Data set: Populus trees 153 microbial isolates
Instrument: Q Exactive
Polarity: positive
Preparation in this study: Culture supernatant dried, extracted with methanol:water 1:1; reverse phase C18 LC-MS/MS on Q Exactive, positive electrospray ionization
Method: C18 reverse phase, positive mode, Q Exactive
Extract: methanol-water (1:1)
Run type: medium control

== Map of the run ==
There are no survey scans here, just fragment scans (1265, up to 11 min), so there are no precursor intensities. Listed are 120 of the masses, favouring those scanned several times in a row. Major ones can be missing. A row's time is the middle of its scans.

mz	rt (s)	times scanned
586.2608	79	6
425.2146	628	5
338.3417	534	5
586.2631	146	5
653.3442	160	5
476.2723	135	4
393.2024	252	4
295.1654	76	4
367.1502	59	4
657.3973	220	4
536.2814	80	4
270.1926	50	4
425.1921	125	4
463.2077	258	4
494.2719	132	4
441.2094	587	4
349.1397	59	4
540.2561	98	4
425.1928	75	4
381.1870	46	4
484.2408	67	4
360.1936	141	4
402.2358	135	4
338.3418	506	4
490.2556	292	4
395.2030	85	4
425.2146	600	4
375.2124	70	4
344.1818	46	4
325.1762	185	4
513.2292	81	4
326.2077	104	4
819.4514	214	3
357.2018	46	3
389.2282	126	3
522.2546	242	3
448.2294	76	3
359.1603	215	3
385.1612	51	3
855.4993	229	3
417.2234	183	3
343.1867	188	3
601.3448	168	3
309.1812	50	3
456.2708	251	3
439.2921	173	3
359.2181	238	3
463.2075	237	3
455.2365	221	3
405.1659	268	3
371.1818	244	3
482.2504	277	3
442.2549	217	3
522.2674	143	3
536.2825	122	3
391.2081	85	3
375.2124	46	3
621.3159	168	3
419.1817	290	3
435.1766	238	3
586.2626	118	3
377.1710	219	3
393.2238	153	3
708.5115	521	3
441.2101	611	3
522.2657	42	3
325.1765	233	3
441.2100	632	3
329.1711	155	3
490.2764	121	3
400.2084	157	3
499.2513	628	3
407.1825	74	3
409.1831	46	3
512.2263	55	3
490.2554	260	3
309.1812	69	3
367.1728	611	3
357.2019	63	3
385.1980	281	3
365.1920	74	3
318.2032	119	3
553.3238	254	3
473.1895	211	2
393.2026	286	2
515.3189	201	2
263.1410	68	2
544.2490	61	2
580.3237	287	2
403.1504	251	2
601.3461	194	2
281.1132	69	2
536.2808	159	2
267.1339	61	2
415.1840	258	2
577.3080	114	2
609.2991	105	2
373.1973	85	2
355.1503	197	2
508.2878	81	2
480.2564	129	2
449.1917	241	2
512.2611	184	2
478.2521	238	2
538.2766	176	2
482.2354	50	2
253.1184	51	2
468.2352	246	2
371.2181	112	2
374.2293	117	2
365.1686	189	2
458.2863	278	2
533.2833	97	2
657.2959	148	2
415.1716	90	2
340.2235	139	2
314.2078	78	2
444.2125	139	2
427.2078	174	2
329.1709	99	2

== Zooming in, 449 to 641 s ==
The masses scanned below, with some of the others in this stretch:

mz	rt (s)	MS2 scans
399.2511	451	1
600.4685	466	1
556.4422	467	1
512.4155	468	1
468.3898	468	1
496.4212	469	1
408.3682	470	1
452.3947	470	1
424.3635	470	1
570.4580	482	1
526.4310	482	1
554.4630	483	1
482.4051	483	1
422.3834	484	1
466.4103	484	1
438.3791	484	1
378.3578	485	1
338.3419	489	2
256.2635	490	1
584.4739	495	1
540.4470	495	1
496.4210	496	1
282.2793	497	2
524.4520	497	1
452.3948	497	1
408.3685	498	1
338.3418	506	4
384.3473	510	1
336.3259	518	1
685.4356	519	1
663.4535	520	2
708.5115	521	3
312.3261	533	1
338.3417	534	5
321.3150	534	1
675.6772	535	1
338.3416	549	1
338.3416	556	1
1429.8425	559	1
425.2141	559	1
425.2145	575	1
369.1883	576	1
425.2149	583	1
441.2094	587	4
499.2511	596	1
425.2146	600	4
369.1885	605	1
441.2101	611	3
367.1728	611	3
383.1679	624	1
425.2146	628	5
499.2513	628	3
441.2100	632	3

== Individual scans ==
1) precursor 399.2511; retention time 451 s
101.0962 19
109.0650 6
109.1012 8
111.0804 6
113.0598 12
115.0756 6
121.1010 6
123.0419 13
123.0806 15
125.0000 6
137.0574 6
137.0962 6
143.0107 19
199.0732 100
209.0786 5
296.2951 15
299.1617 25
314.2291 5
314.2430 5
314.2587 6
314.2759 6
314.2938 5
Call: [M+H]+ of C18H39O7P, probably Tri(butoxyethyl)phosphate, CCCCOCCOP(=O)(OCCOCCCC)OCCOCCCC. Estimated probability 0.89. Class: Organic phosphoric acids and derivatives.
Structure candidates for C18H39O7P [M+H]+, most likely first: Tri(butoxyethyl)phosphate, CCCCOCCOP(=O)(OCCOCCCC)OCCOCCCC: 0.89 | not listed: 0.11
Peaks: m/z 101.0962 C6H13O+ from *CCOCCCC | m/z 109.0650 C7H9O+ | m/z 109.1012 C8H13+ | m/z 111.0804 C7H11O+ | m/z 113.0598 C6H9O2+ | m/z 115.0756 C6H11O2+ | m/z 121.1010 C9H13+ | m/z 123.0806 C8H11O+ | m/z 125.0000 C2H6O4P+ | m/z 137.0962 C9H13O+ | m/z 143.0107 C2H8O5P+ | m/z 199.0732 C6H16O5P+ | m/z 299.1617 C12H28O6P+ from *OP(=O)(OCCOCCCC)OCCOCCCC

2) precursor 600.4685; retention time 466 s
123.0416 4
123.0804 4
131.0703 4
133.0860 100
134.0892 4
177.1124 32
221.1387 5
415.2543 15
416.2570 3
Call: [M+NH4]+ of C30H62O10; probably Polidocanol, CCCCCCCCCCCCOCCOCCOCCOCCOCCOCCOCCOCCOCCO or a near isomer. Estimated probability 0.76.
Peaks: m/z 131.0703 C6H11O3+ | m/z 133.0860 C6H13O3+ | m/z 177.1124 C8H17O4+ | m/z 221.1387 C10H21O5+ | m/z 415.2543 C18H39O10+

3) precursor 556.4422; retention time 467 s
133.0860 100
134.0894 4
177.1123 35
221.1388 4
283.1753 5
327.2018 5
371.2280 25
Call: Tentatively Octaethylene glycol monododecyl ether, CCCCCCCCCCCCOCCOCCOCCOCCOCCOCCOCCOCCO or a related isomer (C28H58O9, [M+NH4]+). Estimated probability 0.68. Class: Organooxygen compounds.
Peaks: m/z 133.0860 C6H13O3+ | m/z 177.1123 C8H17O4+ | m/z 221.1388 C10H21O5+ | m/z 283.1753 C12H27O7+ | m/z 327.2018 C14H31O8+ | m/z 371.2280 C16H35O9+

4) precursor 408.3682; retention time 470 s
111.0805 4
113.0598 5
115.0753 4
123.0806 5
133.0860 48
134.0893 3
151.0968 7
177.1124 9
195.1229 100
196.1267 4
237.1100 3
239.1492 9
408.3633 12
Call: Tentatively 2-[2-[2-(2-tetradecoxyethoxy)ethoxy]ethoxy]ethanol, CCCCCCCCCCCCCCOCCOCCOCCOCCO or a related isomer (C22H46O5, [M+NH4]+). Estimated probability 0.69.
Peaks: m/z 113.0598 C6H9O2+ | m/z 123.0806 C8H11O+ | m/z 151.0968 C6H15O4+ | m/z 195.1229 C8H19O5+

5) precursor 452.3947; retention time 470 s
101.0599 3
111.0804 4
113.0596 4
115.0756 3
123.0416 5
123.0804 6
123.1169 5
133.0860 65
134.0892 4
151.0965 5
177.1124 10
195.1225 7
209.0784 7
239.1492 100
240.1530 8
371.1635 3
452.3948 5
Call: C24H54NO6+; most likely C24H50O6 as [M+NH4]+. No structure assigned. Estimated probability 0.75. Class: Organooxygen compounds.
Peaks: m/z 123.0804 C8H11O+ | m/z 123.1169 C9H15+ | m/z 151.0965 C6H15O4+ | m/z 195.1225 C8H19O5+ | m/z 239.1492 C10H23O6+ | m/z 452.3948 C24H54NO6+ (precursor)

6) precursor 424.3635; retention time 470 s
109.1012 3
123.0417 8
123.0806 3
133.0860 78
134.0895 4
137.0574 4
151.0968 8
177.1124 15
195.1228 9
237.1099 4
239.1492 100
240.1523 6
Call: [M+NH4]+ of C22H46O6; probably Laureth-5, CCCCCCCCCCCCOCCOCCOCCOCCOCCO or a near isomer. Estimated probability 0.79.
Structure candidates for C22H46O6 [M+NH4]+, most likely first: Laureth-5, CCCCCCCCCCCCOCCOCCOCCOCCOCCO: 0.44 | CCCCCCCCCCC(C)OCCOCCOCCOCCOCCO: 0.17 | CCCCCCCCCC(CC)OCCOCCOCCOCCOCCO: 0.04 | CCCCCCCC(CCCC)OCCOCCOCCOCCOCCO: 0.03 | not listed: 0.32
Peaks: m/z 151.0968 C6H15O4+ | m/z 195.1228 C8H19O5+ | m/z 239.1492 C10H23O6+

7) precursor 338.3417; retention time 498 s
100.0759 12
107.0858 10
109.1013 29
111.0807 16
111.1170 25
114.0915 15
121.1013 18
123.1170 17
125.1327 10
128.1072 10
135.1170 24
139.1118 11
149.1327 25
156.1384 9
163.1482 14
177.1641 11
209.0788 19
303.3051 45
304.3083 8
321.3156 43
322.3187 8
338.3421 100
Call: Level 3: C22H43NO | [M+H]+ | FA 22:1 amide or isomer.
Peaks: m/z 109.1013 C8H13+ | m/z 111.1170 C8H15+ | m/z 114.0915 C6H12NO+ | m/z 121.1013 C9H13+ | m/z 123.1170 C9H15+ | m/z 125.1327 C9H17+ | m/z 128.1072 C7H14NO+ | m/z 135.1170 C10H15+ | m/z 139.1118 C9H15O+ | m/z 149.1327 C11H17+ | m/z 156.1384 C9H18NO+ | m/z 163.1482 C12H19+ | m/z 177.1641 C13H21+ | m/z 303.3051 C22H39+ | m/z 321.3156 C22H41O+ | m/z 338.3421 C22H44NO+ (precursor)

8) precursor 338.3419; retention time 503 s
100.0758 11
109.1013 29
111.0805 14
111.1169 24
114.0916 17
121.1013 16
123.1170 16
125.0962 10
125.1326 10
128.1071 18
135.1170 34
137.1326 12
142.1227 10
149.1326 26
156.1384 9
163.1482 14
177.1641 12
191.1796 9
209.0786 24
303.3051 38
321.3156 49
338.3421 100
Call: C22H43NO, [M+H]+: FA 22:1 amide or an isomer (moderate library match). Compound class: fatty acid amide.
Peaks: m/z 109.1013 C8H13+ | m/z 111.1169 C8H15+ | m/z 114.0916 C6H12NO+ | m/z 121.1013 C9H13+ | m/z 123.1170 C9H15+ | m/z 125.1326 C9H17+ | m/z 128.1071 C7H14NO+ | m/z 135.1170 C10H15+ | m/z 137.1326 C10H17+ | m/z 142.1227 C8H16NO+ | m/z 149.1326 C11H17+ | m/z 156.1384 C9H18NO+ | m/z 163.1482 C12H19+ | m/z 177.1641 C13H21+ | m/z 303.3051 C22H39+ | m/z 321.3156 C22H41O+ | m/z 338.3421 C22H44NO+ (precursor)

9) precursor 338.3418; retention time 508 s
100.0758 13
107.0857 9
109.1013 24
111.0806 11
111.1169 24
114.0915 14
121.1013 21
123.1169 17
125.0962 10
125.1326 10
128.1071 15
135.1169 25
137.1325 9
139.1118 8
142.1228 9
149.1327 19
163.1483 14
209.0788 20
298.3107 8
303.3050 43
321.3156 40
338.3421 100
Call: [M+H]+ of C22H43NO. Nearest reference: FA 22:1 amide; the fit is partial. Belongs to fatty acid amide.
Peaks: m/z 109.1013 C8H13+ | m/z 111.1169 C8H15+ | m/z 114.0915 C6H12NO+ | m/z 121.1013 C9H13+ | m/z 123.1169 C9H15+ | m/z 125.1326 C9H17+ | m/z 128.1071 C7H14NO+ | m/z 135.1169 C10H15+ | m/z 137.1325 C10H17+ | m/z 139.1118 C9H15O+ | m/z 142.1228 C8H16NO+ | m/z 149.1327 C11H17+ | m/z 163.1483 C12H19+ | m/z 303.3050 C22H39+ | m/z 321.3156 C22H41O+ | m/z 338.3421 C22H44NO+ (precursor)

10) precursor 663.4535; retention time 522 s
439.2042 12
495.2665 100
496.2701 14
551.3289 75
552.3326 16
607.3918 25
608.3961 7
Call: [M+H]+, C42H63O4P, CC(C)(C)c1ccc(OP(=O)(Oc2ccc(C(C)(C)C)cc2C(C)(C)C)Oc2ccc(C(C)(C)C)cc2C(C)(C)C)c(C(C)(C)C)c1, Tris(2,4-di-tert-butylphenyl)phosphate [level 2].
Peaks: m/z 439.2042 C26H32O4P+ | m/z 495.2665 C30H40O4P+ | m/z 551.3289 C34H48O4P+ | m/z 607.3918 C38H56O4P+

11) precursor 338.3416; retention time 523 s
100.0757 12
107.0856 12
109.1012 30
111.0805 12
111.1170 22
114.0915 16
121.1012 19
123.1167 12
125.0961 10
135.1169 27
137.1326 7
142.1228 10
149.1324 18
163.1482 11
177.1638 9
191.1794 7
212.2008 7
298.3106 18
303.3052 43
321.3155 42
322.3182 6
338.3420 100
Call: Tentative: FA 22:1 amide (C22H43NO, [M+H]+). The chain is known only by its carbons and double bonds. (fatty acid amide).
Peaks: m/z 100.0757 C5H10NO+ | m/z 107.0856 C8H11+ | m/z 109.1012 C8H13+ | m/z 111.0805 C7H11O+ | m/z 111.1170 C8H15+ | m/z 114.0915 C6H12NO+ | m/z 121.1012 C9H13+ | m/z 123.1167 C9H15+ | m/z 125.0961 C8H13O+ | m/z 135.1169 C10H15+ | m/z 137.1326 C10H17+ | m/z 142.1228 C8H16NO+ | m/z 149.1324 C11H17+ | m/z 163.1482 C12H19+ | m/z 177.1638 C13H21+ | m/z 212.2008 C13H26NO+ | m/z 303.3052 C22H39+ | m/z 321.3155 C22H41O+ | m/z 338.3420 C22H44NO+ (precursor)

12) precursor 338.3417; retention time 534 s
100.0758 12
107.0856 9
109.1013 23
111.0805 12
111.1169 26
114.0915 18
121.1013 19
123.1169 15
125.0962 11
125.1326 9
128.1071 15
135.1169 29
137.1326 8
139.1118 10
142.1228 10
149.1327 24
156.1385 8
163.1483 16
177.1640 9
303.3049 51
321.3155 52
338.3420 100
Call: [M+H]+ of FA 22:1 amide, C22H43NO; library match, given at the level the spectrum supports. Class: fatty acid amide.
Peaks: m/z 109.1013 C8H13+ | m/z 111.1169 C8H15+ | m/z 114.0915 C6H12NO+ | m/z 121.1013 C9H13+ | m/z 123.1169 C9H15+ | m/z 125.1326 C9H17+ | m/z 128.1071 C7H14NO+ | m/z 135.1169 C10H15+ | m/z 137.1326 C10H17+ | m/z 139.1118 C9H15O+ | m/z 142.1228 C8H16NO+ | m/z 149.1327 C11H17+ | m/z 156.1385 C9H18NO+ | m/z 163.1483 C12H19+ | m/z 177.1640 C13H21+ | m/z 303.3049 C22H39+ | m/z 321.3155 C22H41O+ | m/z 338.3420 C22H44NO+ (precursor)

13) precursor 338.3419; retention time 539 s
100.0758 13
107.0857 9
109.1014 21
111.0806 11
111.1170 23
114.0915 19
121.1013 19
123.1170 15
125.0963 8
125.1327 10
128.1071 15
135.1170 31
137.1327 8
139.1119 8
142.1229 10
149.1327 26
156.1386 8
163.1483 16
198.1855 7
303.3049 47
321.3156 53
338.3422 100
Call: C22H43NO, seen as [M+H]+: FA 22:1 amide.
Peaks: m/z 109.1014 C8H13+ | m/z 111.1170 C8H15+ | m/z 114.0915 C6H12NO+ | m/z 121.1013 C9H13+ | m/z 123.1170 C9H15+ | m/z 125.1327 C9H17+ | m/z 128.1071 C7H14NO+ | m/z 135.1170 C10H15+ | m/z 137.1327 C10H17+ | m/z 139.1119 C9H15O+ | m/z 142.1229 C8H16NO+ | m/z 149.1327 C11H17+ | m/z 156.1386 C9H18NO+ | m/z 163.1483 C12H19+ | m/z 198.1855 C12H24NO+ | m/z 303.3049 C22H39+ | m/z 321.3156 C22H41O+ | m/z 338.3422 C22H44NO+ (precursor)

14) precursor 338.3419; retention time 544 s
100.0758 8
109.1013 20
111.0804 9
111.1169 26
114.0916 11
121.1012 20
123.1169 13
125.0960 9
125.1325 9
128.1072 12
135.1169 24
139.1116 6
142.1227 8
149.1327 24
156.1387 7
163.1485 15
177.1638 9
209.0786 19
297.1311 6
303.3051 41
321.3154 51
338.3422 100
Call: Level 3: C22H43NO | [M+H]+ | FA 22:1 amide or isomer.
Peaks: m/z 109.1013 C8H13+ | m/z 111.1169 C8H15+ | m/z 114.0916 C6H12NO+ | m/z 121.1012 C9H13+ | m/z 123.1169 C9H15+ | m/z 125.1325 C9H17+ | m/z 128.1072 C7H14NO+ | m/z 135.1169 C10H15+ | m/z 139.1116 C9H15O+ | m/z 142.1227 C8H16NO+ | m/z 149.1327 C11H17+ | m/z 156.1387 C9H18NO+ | m/z 163.1485 C12H19+ | m/z 177.1638 C13H21+ | m/z 303.3051 C22H39+ | m/z 321.3154 C22H41O+ | m/z 338.3422 C22H44NO+ (precursor)

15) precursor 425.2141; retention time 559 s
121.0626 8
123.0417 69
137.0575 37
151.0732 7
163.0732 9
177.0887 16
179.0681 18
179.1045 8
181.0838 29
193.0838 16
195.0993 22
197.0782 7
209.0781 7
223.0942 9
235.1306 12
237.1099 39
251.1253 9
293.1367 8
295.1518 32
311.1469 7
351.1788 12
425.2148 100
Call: C20H34NaO8+; most likely C20H34O8 as [M+Na]+. No structure assigned. Estimated probability 0.91.
Peaks: m/z 121.0626 C6H10NaO+ | m/z 123.0417 C5H8NaO2+ | m/z 137.0575 C6H10NaO2+ | m/z 151.0732 C7H12NaO2+ | m/z 163.0732 C8H12NaO2+ | m/z 177.0887 C9H14NaO2+ | m/z 179.0681 C8H12NaO3+ | m/z 179.1045 C9H16NaO2+ | m/z 181.0838 C8H14NaO3+ | m/z 193.0838 C9H14NaO3+ | m/z 195.0993 C9H16NaO3+ | m/z 197.0782 C8H14NaO4+ | m/z 209.0781 C9H14NaO4+ | m/z 223.0942 C10H16NaO4+ | m/z 235.1306 C12H20NaO3+ | m/z 237.1099 C11H18NaO4+ | m/z 251.1253 C12H20NaO4+ | m/z 293.1367 C14H22NaO5+ | m/z 295.1518 C14H24NaO5+ | m/z 311.1469 C14H24NaO6+ | m/z 351.1788 C17H28NaO6+ | m/z 425.2148 C20H34NaO8+ (precursor)

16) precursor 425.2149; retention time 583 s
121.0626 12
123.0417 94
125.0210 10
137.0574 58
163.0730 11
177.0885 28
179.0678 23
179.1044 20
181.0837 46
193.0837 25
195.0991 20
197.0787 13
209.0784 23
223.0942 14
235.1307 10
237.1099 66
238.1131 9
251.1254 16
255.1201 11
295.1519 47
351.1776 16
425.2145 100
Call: C20H34NaO8+; most likely C20H34O8 as [M+Na]+. No structure assigned. Estimated probability 0.91.
Peaks: m/z 121.0626 C6H10NaO+ | m/z 123.0417 C5H8NaO2+ | m/z 125.0210 C4H6NaO3+ | m/z 137.0574 C6H10NaO2+ | m/z 163.0730 C8H12NaO2+ | m/z 177.0885 C9H14NaO2+ | m/z 179.0678 C8H12NaO3+ | m/z 179.1044 C9H16NaO2+ | m/z 181.0837 C8H14NaO3+ | m/z 193.0837 C9H14NaO3+ | m/z 195.0991 C9H16NaO3+ | m/z 197.0787 C8H14NaO4+ | m/z 209.0784 C9H14NaO4+ | m/z 223.0942 C10H16NaO4+ | m/z 235.1307 C12H20NaO3+ | m/z 237.1099 C11H18NaO4+ | m/z 251.1254 C12H20NaO4+ | m/z 255.1201 C11H20NaO5+ | m/z 295.1519 C14H24NaO5+ | m/z 351.1776 C17H28NaO6+ | m/z 425.2145 C20H34NaO8+ (precursor)

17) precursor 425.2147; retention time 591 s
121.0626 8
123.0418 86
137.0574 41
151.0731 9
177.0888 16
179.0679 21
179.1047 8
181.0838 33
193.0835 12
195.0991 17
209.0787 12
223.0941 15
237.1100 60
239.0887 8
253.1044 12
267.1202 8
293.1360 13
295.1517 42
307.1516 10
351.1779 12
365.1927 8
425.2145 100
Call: C20H34NaO8+; most likely C20H34O8 as [M+Na]+. No structure assigned. Estimated probability 0.91.
Peaks: m/z 121.0626 C6H10NaO+ | m/z 123.0418 C5H8NaO2+ | m/z 137.0574 C6H10NaO2+ | m/z 151.0731 C7H12NaO2+ | m/z 177.0888 C9H14NaO2+ | m/z 179.0679 C8H12NaO3+ | m/z 179.1047 C9H16NaO2+ | m/z 181.0838 C8H14NaO3+ | m/z 193.0835 C9H14NaO3+ | m/z 195.0991 C9H16NaO3+ | m/z 209.0787 C9H14NaO4+ | m/z 223.0941 C10H16NaO4+ | m/z 237.1100 C11H18NaO4+ | m/z 239.0887 C10H16NaO5+ | m/z 253.1044 C11H18NaO5+ | m/z 267.1202 C12H20NaO5+ | m/z 293.1360 C14H22NaO5+ | m/z 295.1517 C14H24NaO5+ | m/z 307.1516 C15H24NaO5+ | m/z 351.1779 C17H28NaO6+ | m/z 365.1927 C18H30NaO6+ | m/z 425.2145 C20H34NaO8+ (precursor)

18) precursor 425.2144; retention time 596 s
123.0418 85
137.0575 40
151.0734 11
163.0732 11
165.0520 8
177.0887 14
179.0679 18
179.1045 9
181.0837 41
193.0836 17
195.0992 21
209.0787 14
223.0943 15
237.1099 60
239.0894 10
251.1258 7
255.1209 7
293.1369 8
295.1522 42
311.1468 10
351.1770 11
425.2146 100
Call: C20H34NaO8+; most likely C20H34O8 as [M+Na]+. No structure assigned. Estimated probability 0.90.
Peaks: m/z 123.0418 C5H8NaO2+ | m/z 137.0575 C6H10NaO2+ | m/z 151.0734 C7H12NaO2+ | m/z 163.0732 C8H12NaO2+ | m/z 165.0520 C7H10NaO3+ | m/z 177.0887 C9H14NaO2+ | m/z 179.0679 C8H12NaO3+ | m/z 179.1045 C9H16NaO2+ | m/z 181.0837 C8H14NaO3+ | m/z 193.0836 C9H14NaO3+ | m/z 195.0992 C9H16NaO3+ | m/z 209.0787 C9H14NaO4+ | m/z 223.0943 C10H16NaO4+ | m/z 237.1099 C11H18NaO4+ | m/z 239.0894 C10H16NaO5+ | m/z 251.1258 C12H20NaO4+ | m/z 255.1209 C11H20NaO5+ | m/z 293.1369 C14H22NaO5+ | m/z 295.1522 C14H24NaO5+ | m/z 311.1468 C14H24NaO6+ | m/z 351.1770 C17H28NaO6+ | m/z 425.2146 C20H34NaO8+ (precursor)

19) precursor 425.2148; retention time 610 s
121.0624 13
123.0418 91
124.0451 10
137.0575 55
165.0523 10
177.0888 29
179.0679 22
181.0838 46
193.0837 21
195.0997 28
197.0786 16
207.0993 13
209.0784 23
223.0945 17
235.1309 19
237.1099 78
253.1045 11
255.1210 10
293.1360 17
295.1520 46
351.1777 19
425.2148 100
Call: C20H34NaO8+; most likely C20H34O8 as [M+Na]+. No structure assigned. Estimated probability 0.92.
Peaks: m/z 121.0624 C6H10NaO+ | m/z 123.0418 C5H8NaO2+ | m/z 137.0575 C6H10NaO2+ | m/z 165.0523 C7H10NaO3+ | m/z 177.0888 C9H14NaO2+ | m/z 179.0679 C8H12NaO3+ | m/z 181.0838 C8H14NaO3+ | m/z 193.0837 C9H14NaO3+ | m/z 195.0997 C9H16NaO3+ | m/z 197.0786 C8H14NaO4+ | m/z 207.0993 C10H16NaO3+ | m/z 209.0784 C9H14NaO4+ | m/z 223.0945 C10H16NaO4+ | m/z 235.1309 C12H20NaO3+ | m/z 237.1099 C11H18NaO4+ | m/z 253.1045 C11H18NaO5+ | m/z 255.1210 C11H20NaO5+ | m/z 293.1360 C14H22NaO5+ | m/z 295.1520 C14H24NaO5+ | m/z 351.1777 C17H28NaO6+ | m/z 425.2148 C20H34NaO8+ (precursor)

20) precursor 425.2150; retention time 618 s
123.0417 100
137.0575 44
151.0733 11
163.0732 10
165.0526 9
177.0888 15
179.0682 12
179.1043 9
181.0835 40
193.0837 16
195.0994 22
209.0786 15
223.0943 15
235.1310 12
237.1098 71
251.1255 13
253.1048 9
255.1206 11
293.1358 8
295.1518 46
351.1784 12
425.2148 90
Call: C20H34NaO8+; most likely C20H34O8 as [M+Na]+. No structure assigned. Estimated probability 0.91.
Peaks: m/z 123.0417 C5H8NaO2+ | m/z 137.0575 C6H10NaO2+ | m/z 151.0733 C7H12NaO2+ | m/z 163.0732 C8H12NaO2+ | m/z 165.0526 C7H10NaO3+ | m/z 177.0888 C9H14NaO2+ | m/z 179.0682 C8H12NaO3+ | m/z 179.1043 C9H16NaO2+ | m/z 181.0835 C8H14NaO3+ | m/z 193.0837 C9H14NaO3+ | m/z 195.0994 C9H16NaO3+ | m/z 209.0786 C9H14NaO4+ | m/z 223.0943 C10H16NaO4+ | m/z 235.1310 C12H20NaO3+ | m/z 237.1098 C11H18NaO4+ | m/z 251.1255 C12H20NaO4+ | m/z 253.1048 C11H18NaO5+ | m/z 255.1206 C11H20NaO5+ | m/z 293.1358 C14H22NaO5+ | m/z 295.1518 C14H24NaO5+ | m/z 351.1784 C17H28NaO6+ | m/z 425.2148 C20H34NaO8+ (precursor)

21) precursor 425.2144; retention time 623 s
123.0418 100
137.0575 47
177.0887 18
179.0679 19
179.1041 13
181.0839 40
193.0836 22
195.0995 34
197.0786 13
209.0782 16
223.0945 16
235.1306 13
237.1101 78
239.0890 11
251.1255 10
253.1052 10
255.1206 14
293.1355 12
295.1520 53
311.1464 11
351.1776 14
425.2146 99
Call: C20H34NaO8+; most likely C20H34O8 as [M+Na]+. No structure assigned. Estimated probability 0.91.
Peaks: m/z 123.0418 C5H8NaO2+ | m/z 137.0575 C6H10NaO2+ | m/z 177.0887 C9H14NaO2+ | m/z 179.0679 C8H12NaO3+ | m/z 179.1041 C9H16NaO2+ | m/z 181.0839 C8H14NaO3+ | m/z 193.0836 C9H14NaO3+ | m/z 195.0995 C9H16NaO3+ | m/z 197.0786 C8H14NaO4+ | m/z 209.0782 C9H14NaO4+ | m/z 223.0945 C10H16NaO4+ | m/z 235.1306 C12H20NaO3+ | m/z 237.1101 C11H18NaO4+ | m/z 239.0890 C10H16NaO5+ | m/z 251.1255 C12H20NaO4+ | m/z 253.1052 C11H18NaO5+ | m/z 255.1206 C11H20NaO5+ | m/z 293.1355 C14H22NaO5+ | m/z 295.1520 C14H24NaO5+ | m/z 311.1464 C14H24NaO6+ | m/z 351.1776 C17H28NaO6+ | m/z 425.2146 C20H34NaO8+ (precursor)

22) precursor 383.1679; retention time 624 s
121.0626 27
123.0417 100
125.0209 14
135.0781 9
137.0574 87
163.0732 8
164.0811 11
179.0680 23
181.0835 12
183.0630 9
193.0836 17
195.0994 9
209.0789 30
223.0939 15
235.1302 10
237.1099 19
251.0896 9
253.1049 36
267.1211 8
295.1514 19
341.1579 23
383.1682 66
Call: C17H28NaO8+; most likely C17H28O8 as [M+Na]+. No structure assigned. Estimated probability 0.82.
Peaks: m/z 121.0626 C6H10NaO+ | m/z 123.0417 C5H8NaO2+ | m/z 125.0209 C4H6NaO3+ | m/z 135.0781 C7H12NaO+ | m/z 137.0574 C6H10NaO2+ | m/z 163.0732 C8H12NaO2+ | m/z 179.0680 C8H12NaO3+ | m/z 181.0835 C8H14NaO3+ | m/z 183.0630 C7H12NaO4+ | m/z 193.0836 C9H14NaO3+ | m/z 195.0994 C9H16NaO3+ | m/z 209.0789 C9H14NaO4+ | m/z 223.0939 C10H16NaO4+ | m/z 235.1302 C12H20NaO3+ | m/z 237.1099 C11H18NaO4+ | m/z 251.0896 C11H16NaO5+ | m/z 253.1049 C11H18NaO5+ | m/z 267.1211 C12H20NaO5+ | m/z 295.1514 C14H24NaO5+ | m/z 341.1579 C15H26NaO7+ | m/z 383.1682 C17H28NaO8+ (precursor)

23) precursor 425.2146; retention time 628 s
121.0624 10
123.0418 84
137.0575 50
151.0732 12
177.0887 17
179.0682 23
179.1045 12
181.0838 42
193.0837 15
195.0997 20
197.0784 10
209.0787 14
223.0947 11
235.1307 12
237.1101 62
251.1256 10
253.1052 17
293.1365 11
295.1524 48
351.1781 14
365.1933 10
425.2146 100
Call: C20H34NaO8+; most likely C20H34O8 as [M+Na]+. No structure assigned. Estimated probability 0.92.
Peaks: m/z 121.0624 C6H10NaO+ | m/z 123.0418 C5H8NaO2+ | m/z 137.0575 C6H10NaO2+ | m/z 151.0732 C7H12NaO2+ | m/z 177.0887 C9H14NaO2+ | m/z 179.0682 C8H12NaO3+ | m/z 179.1045 C9H16NaO2+ | m/z 181.0838 C8H14NaO3+ | m/z 193.0837 C9H14NaO3+ | m/z 195.0997 C9H16NaO3+ | m/z 197.0784 C8H14NaO4+ | m/z 209.0787 C9H14NaO4+ | m/z 223.0947 C10H16NaO4+ | m/z 235.1307 C12H20NaO3+ | m/z 237.1101 C11H18NaO4+ | m/z 251.1256 C12H20NaO4+ | m/z 253.1052 C11H18NaO5+ | m/z 293.1365 C14H22NaO5+ | m/z 295.1524 C14H24NaO5+ | m/z 351.1781 C17H28NaO6+ | m/z 365.1933 C18H30NaO6+ | m/z 425.2146 C20H34NaO8+ (precursor)

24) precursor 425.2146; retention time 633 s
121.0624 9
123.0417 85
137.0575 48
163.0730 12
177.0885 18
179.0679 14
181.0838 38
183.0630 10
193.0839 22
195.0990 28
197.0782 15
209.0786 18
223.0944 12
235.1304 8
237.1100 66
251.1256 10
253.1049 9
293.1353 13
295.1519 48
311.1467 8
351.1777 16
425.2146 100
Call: C20H34NaO8+; most likely C20H34O8 as [M+Na]+. No structure assigned. Estimated probability 0.91.
Peaks: m/z 121.0624 C6H10NaO+ | m/z 123.0417 C5H8NaO2+ | m/z 137.0575 C6H10NaO2+ | m/z 163.0730 C8H12NaO2+ | m/z 177.0885 C9H14NaO2+ | m/z 179.0679 C8H12NaO3+ | m/z 181.0838 C8H14NaO3+ | m/z 183.0630 C7H12NaO4+ | m/z 193.0839 C9H14NaO3+ | m/z 195.0990 C9H16NaO3+ | m/z 197.0782 C8H14NaO4+ | m/z 209.0786 C9H14NaO4+ | m/z 223.0944 C10H16NaO4+ | m/z 235.1304 C12H20NaO3+ | m/z 237.1100 C11H18NaO4+ | m/z 251.1256 C12H20NaO4+ | m/z 253.1049 C11H18NaO5+ | m/z 293.1353 C14H22NaO5+ | m/z 295.1519 C14H24NaO5+ | m/z 311.1467 C14H24NaO6+ | m/z 351.1777 C17H28NaO6+ | m/z 425.2146 C20H34NaO8+ (precursor)

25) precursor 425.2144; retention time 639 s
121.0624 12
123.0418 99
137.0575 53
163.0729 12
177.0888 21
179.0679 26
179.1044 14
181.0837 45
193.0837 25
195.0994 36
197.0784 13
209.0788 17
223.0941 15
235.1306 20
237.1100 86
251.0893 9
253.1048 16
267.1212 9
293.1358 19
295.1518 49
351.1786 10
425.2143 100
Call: C20H34NaO8+; most likely C20H34O8 as [M+Na]+. No structure assigned. Estimated probability 0.92.
Peaks: m/z 121.0624 C6H10NaO+ | m/z 123.0418 C5H8NaO2+ | m/z 137.0575 C6H10NaO2+ | m/z 163.0729 C8H12NaO2+ | m/z 177.0888 C9H14NaO2+ | m/z 179.0679 C8H12NaO3+ | m/z 179.1044 C9H16NaO2+ | m/z 181.0837 C8H14NaO3+ | m/z 193.0837 C9H14NaO3+ | m/z 195.0994 C9H16NaO3+ | m/z 197.0784 C8H14NaO4+ | m/z 209.0788 C9H14NaO4+ | m/z 223.0941 C10H16NaO4+ | m/z 235.1306 C12H20NaO3+ | m/z 237.1100 C11H18NaO4+ | m/z 251.0893 C11H16NaO5+ | m/z 253.1048 C11H18NaO5+ | m/z 267.1212 C12H20NaO5+ | m/z 293.1358 C14H22NaO5+ | m/z 295.1518 C14H24NaO5+ | m/z 351.1786 C17H28NaO6+ | m/z 425.2143 C20H34NaO8+ (precursor)

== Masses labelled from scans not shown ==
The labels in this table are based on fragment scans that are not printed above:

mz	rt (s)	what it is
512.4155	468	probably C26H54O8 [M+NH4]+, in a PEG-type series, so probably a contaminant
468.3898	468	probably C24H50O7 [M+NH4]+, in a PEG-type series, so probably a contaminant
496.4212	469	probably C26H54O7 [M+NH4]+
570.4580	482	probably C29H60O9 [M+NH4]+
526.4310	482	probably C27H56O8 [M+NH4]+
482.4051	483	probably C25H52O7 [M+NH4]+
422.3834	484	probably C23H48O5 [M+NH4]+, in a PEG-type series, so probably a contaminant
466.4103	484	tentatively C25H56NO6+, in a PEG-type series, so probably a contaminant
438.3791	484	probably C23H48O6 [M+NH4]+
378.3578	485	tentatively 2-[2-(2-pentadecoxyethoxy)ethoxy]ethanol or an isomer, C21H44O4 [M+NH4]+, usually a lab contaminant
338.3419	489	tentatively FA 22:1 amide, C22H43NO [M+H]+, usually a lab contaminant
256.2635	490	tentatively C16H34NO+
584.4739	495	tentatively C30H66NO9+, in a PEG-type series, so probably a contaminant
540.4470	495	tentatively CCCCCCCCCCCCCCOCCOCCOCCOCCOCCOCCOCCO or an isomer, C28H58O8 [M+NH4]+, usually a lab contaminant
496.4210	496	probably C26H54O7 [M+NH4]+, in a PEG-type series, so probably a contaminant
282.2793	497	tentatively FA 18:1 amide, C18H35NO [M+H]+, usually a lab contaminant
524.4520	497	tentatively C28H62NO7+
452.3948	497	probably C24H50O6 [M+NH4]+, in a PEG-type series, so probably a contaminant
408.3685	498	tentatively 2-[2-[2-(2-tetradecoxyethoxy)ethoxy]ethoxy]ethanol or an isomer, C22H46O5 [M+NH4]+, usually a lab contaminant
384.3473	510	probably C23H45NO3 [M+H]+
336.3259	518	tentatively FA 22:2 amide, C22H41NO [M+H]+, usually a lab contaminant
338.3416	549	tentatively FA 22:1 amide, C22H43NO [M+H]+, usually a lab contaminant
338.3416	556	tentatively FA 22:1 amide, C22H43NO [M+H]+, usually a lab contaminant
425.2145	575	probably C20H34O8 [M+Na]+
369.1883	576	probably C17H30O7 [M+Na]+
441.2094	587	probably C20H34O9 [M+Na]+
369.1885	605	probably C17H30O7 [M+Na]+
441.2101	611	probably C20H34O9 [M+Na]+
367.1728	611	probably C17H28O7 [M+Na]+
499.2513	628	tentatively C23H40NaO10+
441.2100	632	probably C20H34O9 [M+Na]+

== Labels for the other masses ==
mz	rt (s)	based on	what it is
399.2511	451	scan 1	likely Tri(butoxyethyl)phosphate, C18H39O7P [M+H]+, usually a lab contaminant
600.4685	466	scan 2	likely Polidocanol or an isomer, C30H62O10 [M+NH4]+, usually a lab contaminant
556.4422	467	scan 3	tentatively Octaethylene glycol monododecyl ether or an isomer, C28H58O9 [M+NH4]+, usually a lab contaminant
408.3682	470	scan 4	tentatively 2-[2-[2-(2-tetradecoxyethoxy)ethoxy]ethoxy]ethanol or an isomer, C22H46O5 [M+NH4]+, usually a lab contaminant
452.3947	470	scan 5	probably C24H50O6 [M+NH4]+
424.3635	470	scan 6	likely Laureth-5 or an isomer, C22H46O6 [M+NH4]+, usually a lab contaminant
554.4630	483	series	likely an ethoxylated polymer, one of a series 44.026 Da apart in neutral mass
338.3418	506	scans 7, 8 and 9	tentatively FA 22:1 amide or an isomer, C22H43NO [M+H]+, usually a lab contaminant
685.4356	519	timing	probably [M+Na]+ of the molecule that gives 663.4535 (putatively Tris(2,4-di-tert-butylphenyl)phosphate), usually a lab contaminant
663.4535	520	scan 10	putatively Tris(2,4-di-tert-butylphenyl)phosphate, C42H63O4P [M+H]+, usually a lab contaminant
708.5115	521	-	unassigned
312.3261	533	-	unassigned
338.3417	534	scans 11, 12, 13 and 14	putatively FA 22:1 amide, C22H43NO [M+H]+, usually a lab contaminant
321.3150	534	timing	probably [M+H-NH3]+ of the molecule that gives 338.3417 (putatively FA 22:1 amide), usually a lab contaminant
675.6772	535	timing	probably [2M+H]+ of the molecule that gives 338.3417 (putatively FA 22:1 amide), usually a lab contaminant
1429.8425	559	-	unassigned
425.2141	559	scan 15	probably C20H34O8 [M+Na]+
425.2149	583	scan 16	probably C20H34O8 [M+Na]+
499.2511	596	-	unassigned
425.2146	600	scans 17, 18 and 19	probably C20H34O8 [M+Na]+
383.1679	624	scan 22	probably C17H28O8 [M+Na]+
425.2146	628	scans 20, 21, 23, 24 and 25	probably C20H34O8 [M+Na]+

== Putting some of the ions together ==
- At 520 s, 2 masses probably come from one molecule, putatively Tris(2,4-di-tert-butylphenyl)phosphate (C42H63O4P), usually a lab contaminant: 663.4535 [M+H]+ and 685.4356 [M+Na]+.
- At 534 s, 3 masses probably come from one molecule, putatively FA 22:1 amide (C22H43NO), usually a lab contaminant: 338.3417 [M+H]+, 675.6772 [2M+H]+ and 321.3150 [M+H-NH3]+.